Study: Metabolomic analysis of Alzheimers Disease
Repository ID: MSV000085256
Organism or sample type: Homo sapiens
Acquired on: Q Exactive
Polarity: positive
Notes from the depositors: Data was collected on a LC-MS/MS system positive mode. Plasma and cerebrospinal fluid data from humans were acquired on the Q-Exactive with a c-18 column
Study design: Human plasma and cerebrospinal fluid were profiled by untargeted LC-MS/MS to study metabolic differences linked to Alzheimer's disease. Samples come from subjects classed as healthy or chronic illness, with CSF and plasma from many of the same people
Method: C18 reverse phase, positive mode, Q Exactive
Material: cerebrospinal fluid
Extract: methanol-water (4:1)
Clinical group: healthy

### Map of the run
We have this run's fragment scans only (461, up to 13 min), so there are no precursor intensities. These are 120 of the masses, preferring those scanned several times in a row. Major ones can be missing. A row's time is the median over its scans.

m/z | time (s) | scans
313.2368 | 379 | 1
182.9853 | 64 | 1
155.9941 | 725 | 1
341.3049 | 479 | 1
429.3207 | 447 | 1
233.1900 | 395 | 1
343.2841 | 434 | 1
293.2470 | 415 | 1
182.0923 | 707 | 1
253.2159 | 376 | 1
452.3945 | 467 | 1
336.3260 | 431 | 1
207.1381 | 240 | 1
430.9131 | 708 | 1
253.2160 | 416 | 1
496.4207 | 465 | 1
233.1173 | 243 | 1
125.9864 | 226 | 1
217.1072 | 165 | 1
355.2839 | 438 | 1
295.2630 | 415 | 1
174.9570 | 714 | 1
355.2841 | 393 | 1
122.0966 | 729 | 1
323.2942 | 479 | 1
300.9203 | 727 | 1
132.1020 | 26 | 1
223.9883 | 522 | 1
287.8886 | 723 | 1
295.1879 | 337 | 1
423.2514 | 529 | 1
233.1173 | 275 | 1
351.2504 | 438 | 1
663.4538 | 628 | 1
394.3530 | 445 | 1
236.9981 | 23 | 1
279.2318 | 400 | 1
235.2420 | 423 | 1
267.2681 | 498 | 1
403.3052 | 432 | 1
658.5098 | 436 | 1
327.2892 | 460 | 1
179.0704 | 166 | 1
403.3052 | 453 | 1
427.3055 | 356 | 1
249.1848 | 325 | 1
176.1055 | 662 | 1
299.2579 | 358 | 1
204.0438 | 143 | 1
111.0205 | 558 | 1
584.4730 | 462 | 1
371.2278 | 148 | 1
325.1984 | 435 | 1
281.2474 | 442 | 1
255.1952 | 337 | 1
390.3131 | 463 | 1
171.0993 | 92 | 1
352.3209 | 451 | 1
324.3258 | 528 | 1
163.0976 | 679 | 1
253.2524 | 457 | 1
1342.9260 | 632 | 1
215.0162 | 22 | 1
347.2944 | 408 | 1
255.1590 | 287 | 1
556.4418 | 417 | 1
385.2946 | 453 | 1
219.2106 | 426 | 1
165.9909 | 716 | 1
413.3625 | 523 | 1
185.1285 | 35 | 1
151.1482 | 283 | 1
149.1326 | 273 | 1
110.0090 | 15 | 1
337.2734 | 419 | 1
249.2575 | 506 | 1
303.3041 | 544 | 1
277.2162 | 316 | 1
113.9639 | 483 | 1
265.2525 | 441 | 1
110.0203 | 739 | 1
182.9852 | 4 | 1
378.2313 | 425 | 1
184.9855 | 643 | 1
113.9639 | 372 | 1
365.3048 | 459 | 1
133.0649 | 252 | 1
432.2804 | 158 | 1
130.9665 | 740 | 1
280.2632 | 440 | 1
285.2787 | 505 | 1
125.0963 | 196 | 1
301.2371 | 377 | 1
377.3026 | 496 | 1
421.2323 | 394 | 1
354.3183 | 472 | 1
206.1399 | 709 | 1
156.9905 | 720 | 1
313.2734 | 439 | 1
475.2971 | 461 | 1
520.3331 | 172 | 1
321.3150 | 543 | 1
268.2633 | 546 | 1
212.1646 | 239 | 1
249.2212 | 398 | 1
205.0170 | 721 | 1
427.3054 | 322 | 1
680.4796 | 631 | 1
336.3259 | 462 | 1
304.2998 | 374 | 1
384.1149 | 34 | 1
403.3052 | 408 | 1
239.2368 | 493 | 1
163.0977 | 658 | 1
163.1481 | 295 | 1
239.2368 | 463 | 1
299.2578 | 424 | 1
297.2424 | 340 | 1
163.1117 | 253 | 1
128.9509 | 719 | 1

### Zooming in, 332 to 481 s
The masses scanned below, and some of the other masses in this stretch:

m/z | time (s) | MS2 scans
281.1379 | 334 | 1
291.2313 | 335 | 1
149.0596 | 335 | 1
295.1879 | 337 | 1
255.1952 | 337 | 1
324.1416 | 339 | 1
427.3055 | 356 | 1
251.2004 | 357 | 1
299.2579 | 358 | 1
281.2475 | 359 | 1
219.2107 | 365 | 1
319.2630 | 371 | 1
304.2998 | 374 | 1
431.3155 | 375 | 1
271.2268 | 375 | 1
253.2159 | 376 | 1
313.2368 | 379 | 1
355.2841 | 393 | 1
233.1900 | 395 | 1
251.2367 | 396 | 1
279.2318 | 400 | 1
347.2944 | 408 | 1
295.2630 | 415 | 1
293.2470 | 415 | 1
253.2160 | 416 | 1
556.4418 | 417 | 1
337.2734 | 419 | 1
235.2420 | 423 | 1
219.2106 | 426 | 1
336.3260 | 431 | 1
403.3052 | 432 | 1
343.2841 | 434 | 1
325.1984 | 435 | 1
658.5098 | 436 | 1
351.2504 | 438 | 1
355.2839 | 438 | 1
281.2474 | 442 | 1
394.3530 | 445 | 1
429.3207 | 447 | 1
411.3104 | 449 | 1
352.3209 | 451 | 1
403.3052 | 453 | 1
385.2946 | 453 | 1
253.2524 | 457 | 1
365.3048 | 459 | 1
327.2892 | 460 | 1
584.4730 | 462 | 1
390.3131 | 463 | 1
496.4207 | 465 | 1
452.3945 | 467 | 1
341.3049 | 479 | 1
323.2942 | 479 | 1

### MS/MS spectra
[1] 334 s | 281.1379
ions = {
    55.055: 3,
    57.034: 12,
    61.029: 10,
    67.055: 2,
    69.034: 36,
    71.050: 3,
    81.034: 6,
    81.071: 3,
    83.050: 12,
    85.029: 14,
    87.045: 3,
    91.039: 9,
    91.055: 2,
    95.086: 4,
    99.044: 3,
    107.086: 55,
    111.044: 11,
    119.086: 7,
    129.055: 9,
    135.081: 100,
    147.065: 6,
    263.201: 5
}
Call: Ion formula C15H21O5+; adduct and structure open. Confidence 1.00.
Possible structures for C15H22O6 [M+H-H2O]+ (probability): Cc1ccc(C2OC(CO)C(O)C(C(O)CO)O2)cc1C, p=0.27; Cc1ccc(C2OCC(O)C(C(O)C(O)CO)O2)cc1C, p=0.09; Cc1ccc(C2OCC(O)C(C(O)C(O)CO)O2)c(C)c1, p=0.07; not listed, p=0.57

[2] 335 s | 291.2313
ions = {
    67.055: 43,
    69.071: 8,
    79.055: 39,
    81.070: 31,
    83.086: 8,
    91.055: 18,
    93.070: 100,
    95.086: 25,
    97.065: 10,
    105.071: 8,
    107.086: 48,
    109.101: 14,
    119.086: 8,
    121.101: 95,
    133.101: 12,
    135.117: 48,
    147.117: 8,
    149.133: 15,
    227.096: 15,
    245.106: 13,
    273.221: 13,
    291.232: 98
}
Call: Ion formula C19H31O2+; adduct and structure open. Confidence 1.00. Likely class: Fatty Acyls.

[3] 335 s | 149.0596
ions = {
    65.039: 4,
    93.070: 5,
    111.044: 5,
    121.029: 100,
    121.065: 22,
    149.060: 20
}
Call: Ion formula C9H9O2+; adduct and structure open. Confidence 1.00.

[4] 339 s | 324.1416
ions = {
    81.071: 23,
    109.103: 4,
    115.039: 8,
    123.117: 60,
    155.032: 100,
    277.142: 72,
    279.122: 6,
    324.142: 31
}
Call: C14H23NNaO6+; most likely C14H23NO6 as [M+Na]+. No structure assigned. Confidence 0.97. Likely class: Fatty Acyls.

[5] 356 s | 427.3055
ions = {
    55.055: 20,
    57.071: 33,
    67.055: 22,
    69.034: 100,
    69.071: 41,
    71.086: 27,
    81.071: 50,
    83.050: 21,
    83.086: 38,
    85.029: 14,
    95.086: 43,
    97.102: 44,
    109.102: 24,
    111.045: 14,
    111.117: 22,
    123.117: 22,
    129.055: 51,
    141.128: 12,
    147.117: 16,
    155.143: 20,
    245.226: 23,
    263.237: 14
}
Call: Ion formula C24H43O6+; adduct and structure open. Confidence 0.96. Likely class: Fatty Acyls.
Possible structures (probability): CCCCCC=CCC=CCCCCCCCC(=O)OC(CO)C1OCC(O)C1O as [M+H]+, p=0.09; CCCCCCC(O)CC=CCCCCCCCC(=O)OC(CO)C1OCC(O)C1O as [M+H-H2O]+, p=0.04; not listed, p=0.87

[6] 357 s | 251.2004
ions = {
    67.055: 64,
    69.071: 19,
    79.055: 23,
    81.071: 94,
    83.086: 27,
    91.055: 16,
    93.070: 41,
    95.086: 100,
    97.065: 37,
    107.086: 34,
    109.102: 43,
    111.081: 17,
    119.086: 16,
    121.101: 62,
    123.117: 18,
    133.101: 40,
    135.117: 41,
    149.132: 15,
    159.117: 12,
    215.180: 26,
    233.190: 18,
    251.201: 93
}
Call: Ion formula C16H27O2+; adduct and structure open. Confidence 1.00. Likely class: Fatty Acyls.

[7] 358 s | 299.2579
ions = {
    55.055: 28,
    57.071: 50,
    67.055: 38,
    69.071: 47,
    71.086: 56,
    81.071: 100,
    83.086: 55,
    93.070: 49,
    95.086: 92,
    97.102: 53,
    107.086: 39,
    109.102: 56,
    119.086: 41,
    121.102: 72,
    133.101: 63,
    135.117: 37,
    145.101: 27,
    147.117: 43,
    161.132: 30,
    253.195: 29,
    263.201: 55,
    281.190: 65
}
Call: Ion formula probably C18H35O3+. Confidence 0.84.

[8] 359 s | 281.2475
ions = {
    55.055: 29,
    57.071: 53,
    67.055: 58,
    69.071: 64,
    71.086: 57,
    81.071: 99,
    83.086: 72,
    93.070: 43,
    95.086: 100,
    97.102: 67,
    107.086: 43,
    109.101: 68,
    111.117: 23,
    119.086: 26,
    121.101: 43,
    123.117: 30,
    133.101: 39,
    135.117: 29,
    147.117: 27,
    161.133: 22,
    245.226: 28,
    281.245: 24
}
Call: Ion formula C18H33O2+; adduct and structure open. Confidence 1.00.

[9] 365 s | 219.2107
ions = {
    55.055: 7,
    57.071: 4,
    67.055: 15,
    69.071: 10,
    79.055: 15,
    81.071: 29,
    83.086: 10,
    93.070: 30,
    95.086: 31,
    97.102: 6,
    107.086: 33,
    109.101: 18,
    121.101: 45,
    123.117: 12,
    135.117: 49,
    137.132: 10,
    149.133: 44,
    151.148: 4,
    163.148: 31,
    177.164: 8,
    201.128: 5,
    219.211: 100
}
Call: Ion formula C16H27+; adduct and structure open. Confidence 1.00.

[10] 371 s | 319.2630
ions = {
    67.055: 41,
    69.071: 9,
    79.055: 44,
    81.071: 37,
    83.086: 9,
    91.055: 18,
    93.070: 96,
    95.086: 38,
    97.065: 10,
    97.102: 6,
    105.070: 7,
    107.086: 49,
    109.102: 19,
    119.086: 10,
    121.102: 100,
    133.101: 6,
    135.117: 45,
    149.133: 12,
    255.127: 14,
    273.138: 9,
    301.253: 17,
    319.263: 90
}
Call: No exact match. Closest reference: FA 18:3;O ([M+H-H2O]+ 277.2162), shifted by +42.0470 (+C3H6). That gives C21H35O2+. Most simply C3H6 more (longer chain), position undetermined. The scaffold is a hypothesis.

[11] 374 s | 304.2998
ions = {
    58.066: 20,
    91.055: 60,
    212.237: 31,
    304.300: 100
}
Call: [M]+ of C21H38N: Benzododecinium, CCCCCCCCCCCC[N+](C)(C)Cc1ccccc1, or an isomer much like it. Confidence 0.97. Likely class: Benzene and substituted derivatives.

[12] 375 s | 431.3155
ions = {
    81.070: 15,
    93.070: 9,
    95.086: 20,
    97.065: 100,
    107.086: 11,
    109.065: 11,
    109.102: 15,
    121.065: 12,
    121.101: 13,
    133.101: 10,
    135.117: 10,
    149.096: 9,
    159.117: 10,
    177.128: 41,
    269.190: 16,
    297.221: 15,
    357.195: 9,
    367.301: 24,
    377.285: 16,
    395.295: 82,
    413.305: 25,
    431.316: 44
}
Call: CC(CCCC(C)C1CCC2C3C(O)CC4=CC(=O)CCC4(C)C3CCC12C)C(=O)O; C27H42O4, [M+H]+. No standard was run. Confidence 0.94. Likely class: Steroids and steroid derivatives.
Possible structures for C27H42O4 [M+H]+ (probability): CC(CCCC(C)C1CCC2C3C(O)CC4=CC(=O)CCC4(C)C3CCC12C)C(=O)O, p=0.94; not listed, p=0.06

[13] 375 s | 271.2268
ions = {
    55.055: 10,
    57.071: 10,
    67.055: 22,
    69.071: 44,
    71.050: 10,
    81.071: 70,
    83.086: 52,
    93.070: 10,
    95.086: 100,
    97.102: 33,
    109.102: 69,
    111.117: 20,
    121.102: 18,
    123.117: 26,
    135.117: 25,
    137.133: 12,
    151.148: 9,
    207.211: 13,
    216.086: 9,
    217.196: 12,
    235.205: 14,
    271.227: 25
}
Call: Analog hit: FA 18:2;O | [M+H]+ | delta -26.0157 | -C2H2. Formula C16H30O3, [M+H]+. Suggests C2H2 fewer. The scaffold is a hypothesis.

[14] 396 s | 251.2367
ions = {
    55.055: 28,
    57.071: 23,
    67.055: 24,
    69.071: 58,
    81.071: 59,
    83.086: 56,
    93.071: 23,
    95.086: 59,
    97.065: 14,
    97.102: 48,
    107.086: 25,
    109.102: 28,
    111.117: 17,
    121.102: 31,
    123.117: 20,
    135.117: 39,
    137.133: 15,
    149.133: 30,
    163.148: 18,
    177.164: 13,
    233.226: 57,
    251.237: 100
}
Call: Ion formula C17H31O+; adduct and structure open. Confidence 1.00.

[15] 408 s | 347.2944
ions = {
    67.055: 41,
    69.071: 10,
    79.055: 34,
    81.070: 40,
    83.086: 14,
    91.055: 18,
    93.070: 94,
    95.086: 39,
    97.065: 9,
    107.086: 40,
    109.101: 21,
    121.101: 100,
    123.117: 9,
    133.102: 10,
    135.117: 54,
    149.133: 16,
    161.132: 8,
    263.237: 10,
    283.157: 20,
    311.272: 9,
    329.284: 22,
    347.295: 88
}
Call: Ion formula C23H39O2+; adduct and structure open. Confidence 0.99.

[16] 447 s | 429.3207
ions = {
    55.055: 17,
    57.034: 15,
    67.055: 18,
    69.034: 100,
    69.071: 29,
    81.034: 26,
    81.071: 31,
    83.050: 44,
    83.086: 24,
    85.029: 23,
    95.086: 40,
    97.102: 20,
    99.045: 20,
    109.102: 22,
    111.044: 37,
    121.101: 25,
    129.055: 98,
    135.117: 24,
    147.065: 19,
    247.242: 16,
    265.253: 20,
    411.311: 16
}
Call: Neutral losses: H2O to 411.311. Tentatively Sorbitan monooleate, CCCCCCCCC=CCCCCCCCC(=O)OCC(O)C1OCC(O)C1O or a related isomer (C24H44O6, [M+H]+). Confidence 0.53.

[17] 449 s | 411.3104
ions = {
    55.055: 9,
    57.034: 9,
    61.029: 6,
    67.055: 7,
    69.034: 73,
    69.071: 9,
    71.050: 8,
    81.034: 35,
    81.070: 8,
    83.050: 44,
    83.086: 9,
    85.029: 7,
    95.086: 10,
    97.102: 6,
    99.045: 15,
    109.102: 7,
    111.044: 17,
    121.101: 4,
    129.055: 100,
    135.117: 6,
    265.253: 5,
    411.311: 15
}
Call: Elutes with scan 16, and together they fit one molecule, C24H44O6, as [M+H]+ there and [M+H-H2O]+ here. So this ion is probably C24H43O5+.

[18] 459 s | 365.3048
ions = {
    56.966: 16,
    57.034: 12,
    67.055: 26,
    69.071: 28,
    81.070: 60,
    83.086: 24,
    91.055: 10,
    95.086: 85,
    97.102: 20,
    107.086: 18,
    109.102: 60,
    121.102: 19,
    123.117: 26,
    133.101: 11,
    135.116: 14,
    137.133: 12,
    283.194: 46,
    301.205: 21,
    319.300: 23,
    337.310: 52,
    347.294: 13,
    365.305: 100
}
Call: Ion formula C23H41O3+; adduct and structure open. Confidence 0.98.

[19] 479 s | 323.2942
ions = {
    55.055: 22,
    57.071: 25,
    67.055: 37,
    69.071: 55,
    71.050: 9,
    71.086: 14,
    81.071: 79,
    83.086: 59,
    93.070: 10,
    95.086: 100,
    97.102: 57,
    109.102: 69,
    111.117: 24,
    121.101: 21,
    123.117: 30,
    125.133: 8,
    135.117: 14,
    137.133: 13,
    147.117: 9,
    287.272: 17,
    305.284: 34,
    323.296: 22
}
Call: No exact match. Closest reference: MG 18:1 ([M+H-H2O]+ 339.2894), shifted by -15.9949 (-O). That gives C21H39O2+. The scaffold is a hypothesis.

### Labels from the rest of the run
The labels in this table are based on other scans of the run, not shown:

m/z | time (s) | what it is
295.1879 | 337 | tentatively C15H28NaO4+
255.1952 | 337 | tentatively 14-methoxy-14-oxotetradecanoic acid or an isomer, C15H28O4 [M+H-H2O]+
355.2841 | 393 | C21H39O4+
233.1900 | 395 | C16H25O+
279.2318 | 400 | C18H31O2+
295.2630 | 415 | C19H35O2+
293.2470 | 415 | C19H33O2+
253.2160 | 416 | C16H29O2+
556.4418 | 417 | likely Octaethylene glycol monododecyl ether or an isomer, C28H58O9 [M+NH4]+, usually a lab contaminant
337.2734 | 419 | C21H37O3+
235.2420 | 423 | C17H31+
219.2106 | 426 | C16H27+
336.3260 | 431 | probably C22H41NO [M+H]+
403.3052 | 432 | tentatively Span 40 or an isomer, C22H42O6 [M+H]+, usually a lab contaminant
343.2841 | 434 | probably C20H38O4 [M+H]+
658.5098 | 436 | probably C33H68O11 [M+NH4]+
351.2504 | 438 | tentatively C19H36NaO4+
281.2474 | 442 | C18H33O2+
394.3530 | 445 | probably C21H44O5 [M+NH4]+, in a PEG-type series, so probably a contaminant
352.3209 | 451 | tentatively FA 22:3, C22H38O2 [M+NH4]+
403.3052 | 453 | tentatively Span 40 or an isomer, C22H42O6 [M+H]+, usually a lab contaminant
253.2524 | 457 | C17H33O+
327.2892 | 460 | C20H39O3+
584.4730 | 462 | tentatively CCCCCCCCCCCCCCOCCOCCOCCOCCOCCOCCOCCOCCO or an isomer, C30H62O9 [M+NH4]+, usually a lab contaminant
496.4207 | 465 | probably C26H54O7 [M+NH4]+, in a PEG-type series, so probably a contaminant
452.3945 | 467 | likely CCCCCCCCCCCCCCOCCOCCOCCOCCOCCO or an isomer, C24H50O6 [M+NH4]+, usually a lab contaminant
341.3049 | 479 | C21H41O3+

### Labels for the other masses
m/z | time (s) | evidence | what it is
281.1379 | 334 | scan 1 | C15H21O5+
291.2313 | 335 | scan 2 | C19H31O2+
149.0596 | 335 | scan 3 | C9H9O2+
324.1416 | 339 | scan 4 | probably C14H23NO6 [M+Na]+
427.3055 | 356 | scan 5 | C24H43O6+
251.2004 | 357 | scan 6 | C16H27O2+
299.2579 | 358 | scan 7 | tentatively C18H35O3+
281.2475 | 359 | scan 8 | C18H33O2+
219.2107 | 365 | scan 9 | C16H27+
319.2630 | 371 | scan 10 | C21H35O2+
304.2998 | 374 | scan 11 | Benzododecinium or an isomer, C21H38N [M]+, usually a lab contaminant
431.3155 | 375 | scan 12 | CC(CCCC(C)C1CCC2C3C(O)CC4=CC(=O)CCC4(C)C3CCC12C)C(=O)O, C27H42O4 [M+H]+
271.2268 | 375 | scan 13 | probably C16H30O3 [M+H]+
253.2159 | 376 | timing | probably [M+H-H2O]+ of the molecule that gives 271.2268 (C16H30O3)
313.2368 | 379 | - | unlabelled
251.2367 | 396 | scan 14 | C17H31O+
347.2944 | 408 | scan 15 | C23H39O2+
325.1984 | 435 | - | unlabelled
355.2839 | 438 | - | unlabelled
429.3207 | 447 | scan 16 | tentatively Sorbitan monooleate or an isomer, C24H44O6 [M+H]+, usually a lab contaminant
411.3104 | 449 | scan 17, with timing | probably [M+H-H2O]+ of the molecule that gives 429.3207 (tentatively Sorbitan monooleate or an isomer), usually a lab contaminant
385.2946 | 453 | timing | probably [M+H-H2O]+ of the molecule that gives 403.3052 (tentatively Span 40 or an isomer), usually a lab contaminant
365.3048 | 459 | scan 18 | C23H41O3+
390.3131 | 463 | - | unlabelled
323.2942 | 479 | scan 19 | C21H39O2+

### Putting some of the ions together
- At 375 s, 2 masses probably come from one molecule, C16H30O3: 271.2268 [M+H]+ and 253.2159 [M+H-H2O]+.
- At 447 s, 2 masses probably come from one molecule, tentatively Sorbitan monooleate or an isomer (C24H44O6), usually a lab contaminant: 429.3207 [M+H]+ and 411.3104 [M+H-H2O]+.
- At 453 s, 2 masses probably come from one molecule, tentatively Span 40 or an isomer (C22H42O6), usually a lab contaminant: 403.3052 [M+H]+ and 385.2946 [M+H-H2O]+.